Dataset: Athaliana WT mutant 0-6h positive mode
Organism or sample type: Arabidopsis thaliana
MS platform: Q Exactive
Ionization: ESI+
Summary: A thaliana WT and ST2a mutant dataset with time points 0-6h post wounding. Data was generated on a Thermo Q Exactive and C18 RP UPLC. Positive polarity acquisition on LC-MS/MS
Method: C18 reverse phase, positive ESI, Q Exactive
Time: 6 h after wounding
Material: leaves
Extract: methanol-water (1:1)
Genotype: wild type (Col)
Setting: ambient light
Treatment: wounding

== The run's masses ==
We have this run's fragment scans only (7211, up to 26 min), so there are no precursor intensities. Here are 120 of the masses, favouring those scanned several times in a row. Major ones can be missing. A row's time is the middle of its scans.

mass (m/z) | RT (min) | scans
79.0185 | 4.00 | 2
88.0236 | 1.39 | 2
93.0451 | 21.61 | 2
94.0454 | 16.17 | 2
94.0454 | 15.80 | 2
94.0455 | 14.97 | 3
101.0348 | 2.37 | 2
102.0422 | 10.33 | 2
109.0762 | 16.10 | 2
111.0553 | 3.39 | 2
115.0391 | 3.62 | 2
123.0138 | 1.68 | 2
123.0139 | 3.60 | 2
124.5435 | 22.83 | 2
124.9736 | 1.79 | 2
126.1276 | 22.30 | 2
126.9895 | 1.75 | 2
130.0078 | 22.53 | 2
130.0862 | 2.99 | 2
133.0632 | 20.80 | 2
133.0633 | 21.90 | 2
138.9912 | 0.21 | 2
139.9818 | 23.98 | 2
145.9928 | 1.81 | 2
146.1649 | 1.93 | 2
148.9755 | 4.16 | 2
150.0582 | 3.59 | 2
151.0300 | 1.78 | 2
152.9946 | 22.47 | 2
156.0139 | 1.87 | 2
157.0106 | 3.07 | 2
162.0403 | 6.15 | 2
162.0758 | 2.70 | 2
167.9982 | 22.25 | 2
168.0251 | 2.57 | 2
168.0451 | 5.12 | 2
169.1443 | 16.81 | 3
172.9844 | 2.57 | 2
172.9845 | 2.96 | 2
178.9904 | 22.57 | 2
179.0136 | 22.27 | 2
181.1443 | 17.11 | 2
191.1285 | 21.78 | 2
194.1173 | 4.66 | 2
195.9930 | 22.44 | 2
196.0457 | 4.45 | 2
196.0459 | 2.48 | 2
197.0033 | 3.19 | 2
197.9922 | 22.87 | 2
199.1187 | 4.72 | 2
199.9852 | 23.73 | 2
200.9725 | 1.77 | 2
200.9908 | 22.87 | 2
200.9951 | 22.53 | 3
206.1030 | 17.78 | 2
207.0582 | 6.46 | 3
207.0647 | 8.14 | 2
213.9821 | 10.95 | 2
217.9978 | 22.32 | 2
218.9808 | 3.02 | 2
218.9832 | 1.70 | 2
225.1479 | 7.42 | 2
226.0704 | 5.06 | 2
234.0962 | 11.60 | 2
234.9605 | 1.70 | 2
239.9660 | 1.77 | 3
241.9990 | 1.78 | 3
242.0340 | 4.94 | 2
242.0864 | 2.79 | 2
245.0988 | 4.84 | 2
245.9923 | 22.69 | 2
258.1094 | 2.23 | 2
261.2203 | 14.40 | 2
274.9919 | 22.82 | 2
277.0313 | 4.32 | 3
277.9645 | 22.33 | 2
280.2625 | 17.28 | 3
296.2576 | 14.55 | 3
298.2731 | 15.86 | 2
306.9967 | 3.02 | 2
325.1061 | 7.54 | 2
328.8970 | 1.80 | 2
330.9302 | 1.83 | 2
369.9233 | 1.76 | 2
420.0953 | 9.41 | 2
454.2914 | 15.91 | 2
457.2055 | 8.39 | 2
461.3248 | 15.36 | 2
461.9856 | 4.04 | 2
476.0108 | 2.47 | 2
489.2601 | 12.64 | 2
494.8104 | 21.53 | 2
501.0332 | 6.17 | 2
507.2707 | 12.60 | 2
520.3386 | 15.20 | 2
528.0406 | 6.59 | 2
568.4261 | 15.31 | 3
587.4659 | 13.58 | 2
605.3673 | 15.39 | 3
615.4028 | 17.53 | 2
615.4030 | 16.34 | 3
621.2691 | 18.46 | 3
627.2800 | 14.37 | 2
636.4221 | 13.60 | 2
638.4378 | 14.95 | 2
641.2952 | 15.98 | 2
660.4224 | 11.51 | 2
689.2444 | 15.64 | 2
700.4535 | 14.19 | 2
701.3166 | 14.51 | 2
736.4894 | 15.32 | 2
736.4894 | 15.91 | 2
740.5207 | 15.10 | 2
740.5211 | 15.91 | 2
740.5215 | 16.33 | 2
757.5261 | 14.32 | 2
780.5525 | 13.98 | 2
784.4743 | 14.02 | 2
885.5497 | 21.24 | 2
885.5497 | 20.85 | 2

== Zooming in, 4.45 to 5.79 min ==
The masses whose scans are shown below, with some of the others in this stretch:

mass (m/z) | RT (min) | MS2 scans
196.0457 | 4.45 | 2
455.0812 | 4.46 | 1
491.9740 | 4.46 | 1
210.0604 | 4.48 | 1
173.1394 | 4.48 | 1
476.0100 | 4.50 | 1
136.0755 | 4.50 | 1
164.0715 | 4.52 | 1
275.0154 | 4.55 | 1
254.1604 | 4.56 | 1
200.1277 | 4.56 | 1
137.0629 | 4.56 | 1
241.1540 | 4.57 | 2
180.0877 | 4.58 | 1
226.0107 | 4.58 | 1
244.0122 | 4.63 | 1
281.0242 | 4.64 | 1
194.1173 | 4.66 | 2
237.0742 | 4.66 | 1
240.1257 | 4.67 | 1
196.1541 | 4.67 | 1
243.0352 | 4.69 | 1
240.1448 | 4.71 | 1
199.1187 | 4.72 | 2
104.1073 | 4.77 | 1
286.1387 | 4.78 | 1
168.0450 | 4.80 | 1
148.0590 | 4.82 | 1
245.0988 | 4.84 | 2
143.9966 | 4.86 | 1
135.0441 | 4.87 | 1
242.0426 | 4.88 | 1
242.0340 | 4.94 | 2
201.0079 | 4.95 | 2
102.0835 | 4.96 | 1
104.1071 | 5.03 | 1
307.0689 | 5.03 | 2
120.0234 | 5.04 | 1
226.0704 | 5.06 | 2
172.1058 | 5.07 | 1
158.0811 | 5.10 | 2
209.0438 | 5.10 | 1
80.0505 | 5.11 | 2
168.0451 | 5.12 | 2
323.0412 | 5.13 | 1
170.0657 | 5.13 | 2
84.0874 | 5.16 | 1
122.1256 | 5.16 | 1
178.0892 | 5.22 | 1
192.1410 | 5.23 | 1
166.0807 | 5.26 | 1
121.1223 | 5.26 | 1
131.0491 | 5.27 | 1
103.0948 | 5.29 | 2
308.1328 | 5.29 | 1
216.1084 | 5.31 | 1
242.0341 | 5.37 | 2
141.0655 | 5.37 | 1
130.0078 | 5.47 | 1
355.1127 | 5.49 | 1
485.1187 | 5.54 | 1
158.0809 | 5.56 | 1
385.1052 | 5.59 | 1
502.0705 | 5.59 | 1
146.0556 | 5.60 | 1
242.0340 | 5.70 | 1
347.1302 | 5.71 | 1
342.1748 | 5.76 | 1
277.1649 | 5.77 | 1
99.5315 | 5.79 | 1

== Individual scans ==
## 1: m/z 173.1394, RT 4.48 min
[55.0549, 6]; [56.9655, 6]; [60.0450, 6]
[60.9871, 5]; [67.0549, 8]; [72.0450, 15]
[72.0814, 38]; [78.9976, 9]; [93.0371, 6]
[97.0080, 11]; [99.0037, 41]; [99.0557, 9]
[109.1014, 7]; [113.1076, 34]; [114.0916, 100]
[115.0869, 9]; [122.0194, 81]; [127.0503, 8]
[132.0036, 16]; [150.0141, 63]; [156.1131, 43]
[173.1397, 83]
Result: Tentatively Acetylagmatine, CC(=O)NCCCCNC(=N)N or a related isomer (C7H16N4O, [M+H]+).
Candidates for C7H16N4O [M+H]+, with the chance of each:
- 0.43 Acetylagmatine, CC(=O)NCCCCNC(=N)N
- 0.57 other
Peak formulas, by exact mass:
- 55.0549: C4H7+
- 60.0450: C2H6NO+
- 67.0549: C5H7+
- 72.0450: C3H6NO+
- 72.0814: C4H10N+
- 99.0557: C4H7N2O+ loss of C3H10N2
- 113.1076: C6H13N2+ loss of CH4N2O
- 114.0916: C6H12NO+ loss of CH5N3
- 115.0869: C5H11N2O+ loss of C2H6N2
- 156.1131: C7H14N3O+ loss of NH3
- 173.1397: precursor

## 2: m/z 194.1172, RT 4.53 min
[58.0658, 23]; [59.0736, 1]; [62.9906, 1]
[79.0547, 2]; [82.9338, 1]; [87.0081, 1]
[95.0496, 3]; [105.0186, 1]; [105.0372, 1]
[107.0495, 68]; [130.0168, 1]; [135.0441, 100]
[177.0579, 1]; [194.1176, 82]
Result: Tentatively (4-carboxyphenyl)methyl-trimethylazanium, C[N+](C)(C)Cc1ccc(C(=O)O)cc1 or a related isomer (C11H16NO2, [M]+).
Candidates for C11H16NO2 [M]+, with the chance of each:
- 0.49 (4-carboxyphenyl)methyl-trimethylazanium, C[N+](C)(C)Cc1ccc(C(=O)O)cc1
- 0.06 (3-carboxyphenyl)methyl-trimethylazanium, C[N+](C)(C)Cc1cccc(C(=O)O)c1
- 0.45 other
Peak formulas, by exact mass:
- 58.0658: C3H8N+
- 107.0495: C7H7O+ loss of C4H9NO
- 135.0441: C8H7O2+ loss of C3H9N
- 194.1176: precursor

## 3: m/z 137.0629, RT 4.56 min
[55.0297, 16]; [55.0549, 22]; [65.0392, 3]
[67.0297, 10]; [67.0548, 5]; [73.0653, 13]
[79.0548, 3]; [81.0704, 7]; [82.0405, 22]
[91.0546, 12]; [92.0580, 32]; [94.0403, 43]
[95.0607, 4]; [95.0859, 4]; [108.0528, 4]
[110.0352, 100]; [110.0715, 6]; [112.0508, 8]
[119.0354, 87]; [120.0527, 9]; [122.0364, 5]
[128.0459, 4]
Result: Ion formula probably C5H13O2S+. This spectrum alone may not be enough to confirm it.

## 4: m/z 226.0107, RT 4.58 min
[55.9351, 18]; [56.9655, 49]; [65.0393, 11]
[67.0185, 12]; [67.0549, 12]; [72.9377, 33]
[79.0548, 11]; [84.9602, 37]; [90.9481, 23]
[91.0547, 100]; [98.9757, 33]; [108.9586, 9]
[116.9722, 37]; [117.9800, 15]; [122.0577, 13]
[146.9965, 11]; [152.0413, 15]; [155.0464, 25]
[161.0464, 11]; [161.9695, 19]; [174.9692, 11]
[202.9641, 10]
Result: Ion formula probably C7H9KNO5+. This ion alone may not settle the call. Some main peaks are unassigned, so the spectrum may be mixed.

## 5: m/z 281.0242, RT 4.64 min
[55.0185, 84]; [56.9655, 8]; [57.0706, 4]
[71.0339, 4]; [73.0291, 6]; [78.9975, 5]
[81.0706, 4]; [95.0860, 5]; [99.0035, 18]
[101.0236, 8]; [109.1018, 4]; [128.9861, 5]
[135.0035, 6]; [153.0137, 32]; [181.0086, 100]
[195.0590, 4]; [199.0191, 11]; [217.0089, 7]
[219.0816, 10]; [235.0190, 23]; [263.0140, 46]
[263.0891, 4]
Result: Mass differences fit H2O to 263.0140, CH2O2 to 235.0190. By mass alone: 101.0236 C4H5O3+, 73.0291 C3H5O2+, 55.0185 C3H3O+. Ranked ion formulas (unconfirmed): C9H14O6PS+, score 0.11. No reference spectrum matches.

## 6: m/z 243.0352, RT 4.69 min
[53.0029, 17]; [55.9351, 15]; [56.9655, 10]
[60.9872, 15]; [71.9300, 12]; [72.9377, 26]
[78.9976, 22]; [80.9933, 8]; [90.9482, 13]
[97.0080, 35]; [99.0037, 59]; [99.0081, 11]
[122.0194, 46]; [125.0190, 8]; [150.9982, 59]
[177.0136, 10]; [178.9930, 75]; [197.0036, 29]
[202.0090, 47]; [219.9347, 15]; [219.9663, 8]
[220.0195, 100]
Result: Formula: undetermined. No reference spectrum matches.

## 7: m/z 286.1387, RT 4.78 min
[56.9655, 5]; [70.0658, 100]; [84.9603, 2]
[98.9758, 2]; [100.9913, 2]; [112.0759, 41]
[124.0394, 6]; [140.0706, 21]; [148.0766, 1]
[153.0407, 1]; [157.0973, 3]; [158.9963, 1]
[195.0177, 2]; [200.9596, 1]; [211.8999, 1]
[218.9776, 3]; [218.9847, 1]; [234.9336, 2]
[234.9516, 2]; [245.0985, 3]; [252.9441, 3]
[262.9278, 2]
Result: C12H20N3O5+; most likely C12H19N3O5 as [M+H]+. No structure assigned.
Peak formulas, by exact mass:
- 70.0658: C4H8N+
- 112.0759: C6H10NO+
- 124.0394: C6H6NO2+
- 140.0706: C7H10NO2+

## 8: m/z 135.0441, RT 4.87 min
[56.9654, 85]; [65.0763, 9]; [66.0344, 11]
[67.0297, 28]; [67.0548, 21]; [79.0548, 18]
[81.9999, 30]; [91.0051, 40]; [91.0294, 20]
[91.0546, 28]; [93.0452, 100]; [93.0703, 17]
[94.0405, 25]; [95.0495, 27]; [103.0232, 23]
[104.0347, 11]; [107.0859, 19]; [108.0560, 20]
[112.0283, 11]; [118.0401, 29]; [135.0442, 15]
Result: Ion formula C8H7O2+; adduct and structure open.

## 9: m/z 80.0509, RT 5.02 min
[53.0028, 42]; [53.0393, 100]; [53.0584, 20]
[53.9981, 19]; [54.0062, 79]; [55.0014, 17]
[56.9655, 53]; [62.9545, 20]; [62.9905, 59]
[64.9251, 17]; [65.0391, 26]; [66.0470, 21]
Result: Mass differences fit HCN to 53.0393. By mass alone: 65.0391 C5H5+, 53.0393 C4H5+. Formula: undetermined. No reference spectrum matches.

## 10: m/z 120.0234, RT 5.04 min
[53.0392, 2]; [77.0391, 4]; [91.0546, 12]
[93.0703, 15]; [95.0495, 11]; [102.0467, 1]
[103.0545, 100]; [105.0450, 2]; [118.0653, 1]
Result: Formula: undetermined. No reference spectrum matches.

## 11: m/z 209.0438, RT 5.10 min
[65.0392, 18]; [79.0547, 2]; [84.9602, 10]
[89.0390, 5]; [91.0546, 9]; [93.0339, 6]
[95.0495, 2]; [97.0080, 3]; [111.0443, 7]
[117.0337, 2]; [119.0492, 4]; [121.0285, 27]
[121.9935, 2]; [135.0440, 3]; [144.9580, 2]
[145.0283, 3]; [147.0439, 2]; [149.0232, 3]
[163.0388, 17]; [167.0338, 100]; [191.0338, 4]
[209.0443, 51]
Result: Ion formula C10H9O5+; adduct and structure open.
Peak formulas, by exact mass:
- 65.0392: C5H5+
- 89.0390: C7H5+
- 91.0546: C7H7+
- 93.0339: C6H5O+
- 111.0443: C6H7O2+ loss of C4H2O3
- 121.0285: C7H5O2+ loss of C3H4O3
- 163.0388: C9H7O3+ loss of CH2O2
- 167.0338: C8H7O4+ loss of C2H2O
- 191.0338: C10H7O4+ loss of H2O
- 209.0443: precursor

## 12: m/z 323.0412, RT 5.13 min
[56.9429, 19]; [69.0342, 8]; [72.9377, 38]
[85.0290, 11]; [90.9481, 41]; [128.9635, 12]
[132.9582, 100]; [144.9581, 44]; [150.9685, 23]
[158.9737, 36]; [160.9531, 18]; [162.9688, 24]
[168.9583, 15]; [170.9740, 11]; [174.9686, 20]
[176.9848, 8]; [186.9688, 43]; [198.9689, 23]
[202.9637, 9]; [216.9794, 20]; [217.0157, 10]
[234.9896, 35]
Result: Likely inorganic or metal-containing ion.

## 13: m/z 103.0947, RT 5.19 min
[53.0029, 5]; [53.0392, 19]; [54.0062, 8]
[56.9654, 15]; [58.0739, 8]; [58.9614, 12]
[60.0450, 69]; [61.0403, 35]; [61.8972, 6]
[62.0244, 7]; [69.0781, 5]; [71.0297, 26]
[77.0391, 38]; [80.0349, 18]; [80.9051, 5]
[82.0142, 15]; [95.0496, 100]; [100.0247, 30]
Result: Formula: undetermined. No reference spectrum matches.

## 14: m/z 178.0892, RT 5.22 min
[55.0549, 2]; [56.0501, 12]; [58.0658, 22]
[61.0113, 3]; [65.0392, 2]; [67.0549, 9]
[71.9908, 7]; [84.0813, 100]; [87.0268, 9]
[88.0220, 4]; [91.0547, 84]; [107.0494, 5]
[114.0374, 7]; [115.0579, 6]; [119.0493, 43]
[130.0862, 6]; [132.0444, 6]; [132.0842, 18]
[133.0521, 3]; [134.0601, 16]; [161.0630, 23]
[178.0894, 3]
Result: C7H16NO2S+; most likely C7H15NO2S as [M+H]+. No structure assigned.
Candidates for C7H15NO2S [M+H]+, with the chance of each:
- 0.20 Dihomomethionine, CSCCCCC(N)C(=O)O
- 0.80 other
Peak formulas, by exact mass:
- 56.0501: C3H6N+
- 58.0658: C3H8N+
- 67.0549: C5H7+
- 71.9908: C2H2NS+
- 84.0813: C5H10N+ loss of C2H6O2S
- 87.0268: C4H7S+ loss of C3H9NO2
- 88.0220: C3H6NS+ loss of C4H10O2
- 91.0547: C7H7+
- 114.0374: C5H8NS+
- 115.0579: C6H11S+ loss of CH5NO2
- 130.0862: C6H12NO2+ loss of CH4S
- 132.0842: C6H14NS+ loss of CH2O2
- 161.0630: C7H13O2S+ loss of NH3
- 178.0894: precursor

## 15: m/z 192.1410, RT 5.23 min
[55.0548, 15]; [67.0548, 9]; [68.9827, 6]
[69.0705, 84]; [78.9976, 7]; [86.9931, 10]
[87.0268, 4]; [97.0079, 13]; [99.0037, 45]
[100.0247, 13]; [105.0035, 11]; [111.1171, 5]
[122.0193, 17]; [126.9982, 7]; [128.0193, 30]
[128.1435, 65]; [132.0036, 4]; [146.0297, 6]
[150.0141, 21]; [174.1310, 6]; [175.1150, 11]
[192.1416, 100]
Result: C9H22NOS+; most likely C9H21NOS as [M+H]+. No structure assigned.
Candidates for C9H21NOS [M+H]+, with the chance of each:
- 0.56 8-aminooctyl-methyl-oxidosulfanium, C[S+]([O-])CCCCCCCCN
- 0.44 other
Peak formulas, by exact mass:
- 55.0548: C4H7+
- 67.0548: C5H7+
- 69.0705: C5H9+
- 87.0268: C4H7S+
- 111.1171: C8H15+
- 128.1435: C8H18N+ loss of CH4OS
- 174.1310: C9H20NS+ loss of H2O
- 175.1150: C9H19OS+ loss of NH3
- 192.1416: precursor

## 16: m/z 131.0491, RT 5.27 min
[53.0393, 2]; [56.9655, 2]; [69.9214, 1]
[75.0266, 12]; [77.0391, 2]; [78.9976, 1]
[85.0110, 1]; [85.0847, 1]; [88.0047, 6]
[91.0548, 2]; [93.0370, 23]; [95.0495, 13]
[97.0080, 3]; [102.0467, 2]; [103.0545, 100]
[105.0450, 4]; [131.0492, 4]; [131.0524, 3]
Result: Ion formula C9H7O+; adduct and structure open. A better scan would help confirm this.
Candidates for C9H8O2 [M+H-H2O]+, with the chance of each:
- 0.34 Cinnamic acid, O=C(O)C=Cc1ccccc1
- 0.66 other
Peak formulas, by exact mass:
- 103.0545: C8H7+ loss of CO
- 131.0492: precursor

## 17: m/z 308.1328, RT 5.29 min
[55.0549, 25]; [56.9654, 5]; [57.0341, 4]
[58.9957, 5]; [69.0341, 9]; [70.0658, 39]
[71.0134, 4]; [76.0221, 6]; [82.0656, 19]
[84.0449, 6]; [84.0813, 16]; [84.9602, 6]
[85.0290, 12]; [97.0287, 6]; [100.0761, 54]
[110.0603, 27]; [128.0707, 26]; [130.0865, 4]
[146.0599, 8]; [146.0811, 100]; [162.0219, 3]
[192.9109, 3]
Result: C12H22NO8+; most likely C12H21NO8 as [M+H]+. No structure assigned.
Peak formulas, by exact mass:
- 55.0549: C4H7+
- 69.0341: C4H5O+
- 70.0658: C4H8N+
- 71.0134: C3H3O2+
- 82.0656: C5H8N+
- 84.0449: C4H6NO+
- 84.0813: C5H10N+
- 85.0290: C4H5O2+
- 97.0287: C5H5O2+
- 100.0761: C5H10NO+
- 110.0603: C6H8NO+
- 128.0707: C6H10NO2+
- 146.0599: C9H8NO+
- 146.0811: C6H12NO3+

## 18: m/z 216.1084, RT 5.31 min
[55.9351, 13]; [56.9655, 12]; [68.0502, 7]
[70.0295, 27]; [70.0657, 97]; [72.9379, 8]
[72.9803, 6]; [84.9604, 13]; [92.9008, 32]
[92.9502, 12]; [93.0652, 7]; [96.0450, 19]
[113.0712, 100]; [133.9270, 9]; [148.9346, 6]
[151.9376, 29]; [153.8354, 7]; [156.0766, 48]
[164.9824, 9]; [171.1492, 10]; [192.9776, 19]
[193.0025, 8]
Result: Ion formula probably C7H14N5O3+.
Peak formulas, by exact mass:
- 68.0502: C4H6N+
- 70.0295: C3H4NO+
- 70.0657: C4H8N+
- 93.0652: C2H9N2O2+
- 96.0450: C5H6NO+
- 113.0712: C5H9N2O+
- 156.0766: C6H10N3O2+ loss of CH4N2O

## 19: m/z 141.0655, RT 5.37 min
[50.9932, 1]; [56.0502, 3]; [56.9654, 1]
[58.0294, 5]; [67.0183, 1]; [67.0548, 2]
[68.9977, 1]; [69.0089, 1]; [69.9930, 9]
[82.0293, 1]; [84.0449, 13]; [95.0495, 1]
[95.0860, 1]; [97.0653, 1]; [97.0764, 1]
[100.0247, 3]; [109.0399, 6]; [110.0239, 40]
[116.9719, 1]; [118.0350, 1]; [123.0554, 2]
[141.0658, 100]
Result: Ion formula C6H9N2O2+; adduct and structure open.
Peak formulas, by exact mass:
- 56.0502: C3H6N+ loss of C3H3NO2
- 58.0294: C2H4NO+ loss of C4H5NO
- 69.9930: C2NO2+ loss of C4H9N
- 84.0449: C4H6NO+ loss of C2H3NO
- 109.0399: C5H5N2O+ loss of CH4O
- 110.0239: C5H4NO2+ loss of CH5N
- 123.0554: C6H7N2O+ loss of H2O
- 141.0658: precursor

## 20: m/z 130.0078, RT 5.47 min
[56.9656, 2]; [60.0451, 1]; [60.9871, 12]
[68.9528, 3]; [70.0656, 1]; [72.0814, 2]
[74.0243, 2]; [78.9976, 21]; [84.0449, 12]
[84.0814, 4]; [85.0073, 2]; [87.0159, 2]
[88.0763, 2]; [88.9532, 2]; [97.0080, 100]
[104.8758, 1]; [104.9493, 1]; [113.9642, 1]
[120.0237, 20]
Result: Reads as aluminium adduct ion (AlC3H5NO3+).

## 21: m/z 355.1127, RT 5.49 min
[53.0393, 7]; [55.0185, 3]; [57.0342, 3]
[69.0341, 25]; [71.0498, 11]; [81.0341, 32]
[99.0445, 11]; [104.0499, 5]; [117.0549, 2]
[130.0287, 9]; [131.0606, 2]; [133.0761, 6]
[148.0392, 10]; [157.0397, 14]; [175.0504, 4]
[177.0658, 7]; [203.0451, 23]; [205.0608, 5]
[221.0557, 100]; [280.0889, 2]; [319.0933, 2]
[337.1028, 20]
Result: C15H19N2O8+; most likely C15H18N2O8 as [M+H]+. No structure assigned.
Peak formulas, by exact mass:
- 53.0393: C4H5+
- 69.0341: C4H5O+
- 71.0498: C4H7O+
- 81.0341: C5H5O+
- 99.0445: C5H7O2+
- 104.0499: C7H6N+
- 133.0761: C8H9N2+
- 148.0392: C8H6NO2+
- 157.0397: C9H5N2O+
- 177.0658: C9H9N2O2+
- 203.0451: C10H7N2O3+
- 205.0608: C10H9N2O3+
- 221.0557: C10H9N2O4+
- 337.1028: C15H17N2O7+ loss of H2O

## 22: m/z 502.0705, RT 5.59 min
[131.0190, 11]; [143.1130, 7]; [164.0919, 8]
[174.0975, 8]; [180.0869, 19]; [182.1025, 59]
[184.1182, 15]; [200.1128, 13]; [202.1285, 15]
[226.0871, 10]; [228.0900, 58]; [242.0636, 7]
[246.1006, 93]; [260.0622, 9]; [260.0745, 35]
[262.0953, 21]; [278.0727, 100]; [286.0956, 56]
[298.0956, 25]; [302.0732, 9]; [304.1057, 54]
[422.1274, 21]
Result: Formula: undetermined. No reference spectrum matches.

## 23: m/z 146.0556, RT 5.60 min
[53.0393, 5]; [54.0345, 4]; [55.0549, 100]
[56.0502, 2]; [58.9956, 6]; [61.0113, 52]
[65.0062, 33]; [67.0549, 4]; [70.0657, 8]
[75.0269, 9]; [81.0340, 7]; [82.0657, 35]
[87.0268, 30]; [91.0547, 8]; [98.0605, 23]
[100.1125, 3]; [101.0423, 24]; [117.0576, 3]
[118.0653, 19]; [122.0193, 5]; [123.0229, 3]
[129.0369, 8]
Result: Formula: undetermined. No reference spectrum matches.

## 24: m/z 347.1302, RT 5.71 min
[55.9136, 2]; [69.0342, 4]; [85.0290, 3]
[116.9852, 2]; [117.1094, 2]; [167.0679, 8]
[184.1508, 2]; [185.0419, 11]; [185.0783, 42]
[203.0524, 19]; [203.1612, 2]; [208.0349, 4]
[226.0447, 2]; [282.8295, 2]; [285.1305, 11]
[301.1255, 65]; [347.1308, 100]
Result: C13H24NaO9+; most likely C13H24O9 as [M+Na]+. No structure assigned.
Candidates for C13H24O9 [M+Na]+, with the chance of each:
- 0.11 O=C(O)C(O)CCCCCOC1OC(CO)C(O)C(O)C1O (in silico)
- 0.89 other
Peak formulas, by exact mass:
- 69.0342: C4H5O+
- 85.0290: C4H5O2+
- 167.0679: C7H12NaO3+
- 185.0419: C6H10NaO5+
- 185.0783: C7H14NaO4+
- 203.0524: C6H12NaO6+
- 285.1305: C12H22NaO6+ loss of CH2O3
- 301.1255: C12H22NaO7+ loss of CH2O2
- 347.1308: precursor

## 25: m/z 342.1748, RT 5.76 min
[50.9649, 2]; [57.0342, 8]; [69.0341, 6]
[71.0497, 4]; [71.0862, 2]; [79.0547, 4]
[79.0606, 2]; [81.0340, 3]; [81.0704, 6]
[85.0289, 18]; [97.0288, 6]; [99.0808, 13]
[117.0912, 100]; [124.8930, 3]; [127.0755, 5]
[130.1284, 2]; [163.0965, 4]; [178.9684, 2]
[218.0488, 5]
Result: Appears at about the same time as scan 24, and the two masses fit one molecule, C13H24O9, as [M+Na]+ there and [M+NH4]+ here. So this ion is probably C13H28NO9+.
Peak formulas, by exact mass:
- 57.0342: C3H5O+
- 69.0341: C4H5O+
- 79.0547: C6H7+
- 81.0704: C6H9+
- 85.0289: C4H5O2+
- 97.0288: C5H5O2+
- 99.0808: C6H11O+
- 117.0912: C6H13O2+
- 127.0755: C7H11O2+

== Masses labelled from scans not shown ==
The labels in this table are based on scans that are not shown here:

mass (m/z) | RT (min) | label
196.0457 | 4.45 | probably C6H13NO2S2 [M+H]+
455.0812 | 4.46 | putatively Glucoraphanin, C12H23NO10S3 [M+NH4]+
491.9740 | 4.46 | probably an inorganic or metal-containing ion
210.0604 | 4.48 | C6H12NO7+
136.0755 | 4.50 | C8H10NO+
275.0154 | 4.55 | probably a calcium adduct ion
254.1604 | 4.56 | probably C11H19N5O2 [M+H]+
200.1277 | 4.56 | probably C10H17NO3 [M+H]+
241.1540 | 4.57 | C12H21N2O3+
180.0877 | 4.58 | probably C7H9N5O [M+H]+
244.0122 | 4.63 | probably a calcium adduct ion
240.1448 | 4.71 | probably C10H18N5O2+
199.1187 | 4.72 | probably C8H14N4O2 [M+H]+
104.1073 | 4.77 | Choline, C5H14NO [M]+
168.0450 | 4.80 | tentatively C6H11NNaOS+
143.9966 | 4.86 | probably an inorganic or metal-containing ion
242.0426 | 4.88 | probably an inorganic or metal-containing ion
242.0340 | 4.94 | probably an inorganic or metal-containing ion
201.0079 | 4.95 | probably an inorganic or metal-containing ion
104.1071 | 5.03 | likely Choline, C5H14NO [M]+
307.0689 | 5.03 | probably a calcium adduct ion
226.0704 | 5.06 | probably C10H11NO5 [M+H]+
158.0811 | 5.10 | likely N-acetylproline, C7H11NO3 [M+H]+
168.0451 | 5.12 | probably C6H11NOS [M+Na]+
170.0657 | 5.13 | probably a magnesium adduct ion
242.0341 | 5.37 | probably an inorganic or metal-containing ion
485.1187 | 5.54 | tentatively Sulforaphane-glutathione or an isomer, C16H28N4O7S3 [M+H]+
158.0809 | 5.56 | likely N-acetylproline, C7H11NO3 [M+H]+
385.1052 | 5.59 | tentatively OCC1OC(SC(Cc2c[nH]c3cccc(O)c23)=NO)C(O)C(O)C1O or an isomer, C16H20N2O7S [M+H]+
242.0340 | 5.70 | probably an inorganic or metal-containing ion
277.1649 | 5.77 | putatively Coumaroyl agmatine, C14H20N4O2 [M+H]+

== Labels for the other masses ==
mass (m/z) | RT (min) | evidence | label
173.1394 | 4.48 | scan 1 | tentatively Acetylagmatine or an isomer, C7H16N4O [M+H]+
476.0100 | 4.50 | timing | probably [M+K]+ of the molecule that gives 455.0812 (putatively Glucoraphanin)
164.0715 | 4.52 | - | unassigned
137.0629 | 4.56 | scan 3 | tentatively C5H13O2S+
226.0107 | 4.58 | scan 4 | tentatively C7H9KNO5+ (the spectrum may be mixed)
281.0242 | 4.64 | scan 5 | unassigned
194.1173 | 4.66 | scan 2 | tentatively (4-carboxyphenyl)methyl-trimethylazanium or an isomer, C11H16NO2 [M]+, usually a lab contaminant
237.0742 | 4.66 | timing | probably [M+K]+ of the molecule that gives 199.1187 (C8H14N4O2)
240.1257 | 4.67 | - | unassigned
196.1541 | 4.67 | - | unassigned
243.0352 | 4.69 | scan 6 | unassigned
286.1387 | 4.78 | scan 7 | probably C12H19N3O5 [M+H]+
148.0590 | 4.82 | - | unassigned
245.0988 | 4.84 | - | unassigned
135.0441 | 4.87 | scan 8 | probably C8H7O2+
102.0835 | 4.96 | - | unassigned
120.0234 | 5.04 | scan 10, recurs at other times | unassigned (perhaps background, or a peak's tail)
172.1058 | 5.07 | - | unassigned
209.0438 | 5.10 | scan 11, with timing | probably [M+H-NH3]+ of the molecule that gives 226.0704 (C10H11NO5)
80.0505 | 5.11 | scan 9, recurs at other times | unassigned (perhaps background, or a peak's tail)
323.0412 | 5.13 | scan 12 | probably an inorganic or metal-containing ion
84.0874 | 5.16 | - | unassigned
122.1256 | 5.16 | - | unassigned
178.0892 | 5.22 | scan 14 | probably C7H15NO2S [M+H]+
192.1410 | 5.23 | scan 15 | probably C9H21NOS [M+H]+
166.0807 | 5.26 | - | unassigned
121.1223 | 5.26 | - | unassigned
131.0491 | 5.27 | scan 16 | probably C9H7O+
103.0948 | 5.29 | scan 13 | unassigned
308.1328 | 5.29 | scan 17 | probably C12H21NO8 [M+H]+
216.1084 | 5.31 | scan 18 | tentatively C7H14N5O3+
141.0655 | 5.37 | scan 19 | C6H9N2O2+
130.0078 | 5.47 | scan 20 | probably an aluminium adduct ion
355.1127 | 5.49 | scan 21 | probably C15H18N2O8 [M+H]+
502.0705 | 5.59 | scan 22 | unassigned
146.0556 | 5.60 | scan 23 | unassigned
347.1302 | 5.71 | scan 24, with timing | probably [M+Na]+ of the molecule that gives 342.1748 (C13H24O9)
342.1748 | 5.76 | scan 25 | probably C13H24O9 [M+NH4]+
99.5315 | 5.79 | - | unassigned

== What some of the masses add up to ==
- At 4.46 min, 2 masses probably come from one molecule, putatively Glucoraphanin (C12H23NO10S3): 455.0812 [M+NH4]+ and 476.0100 [M+K]+.
- At 4.72 min, 2 masses probably come from one molecule, C8H14N4O2: 199.1187 [M+H]+ and 237.0742 [M+K]+.
- At 5.06 min, 2 masses probably come from one molecule, C10H11NO5: 226.0704 [M+H]+ and 209.0438 [M+H-NH3]+.
- At 5.76 min, 2 masses probably come from one molecule, C13H24O9: 342.1748 [M+NH4]+ and 347.1302 [M+Na]+.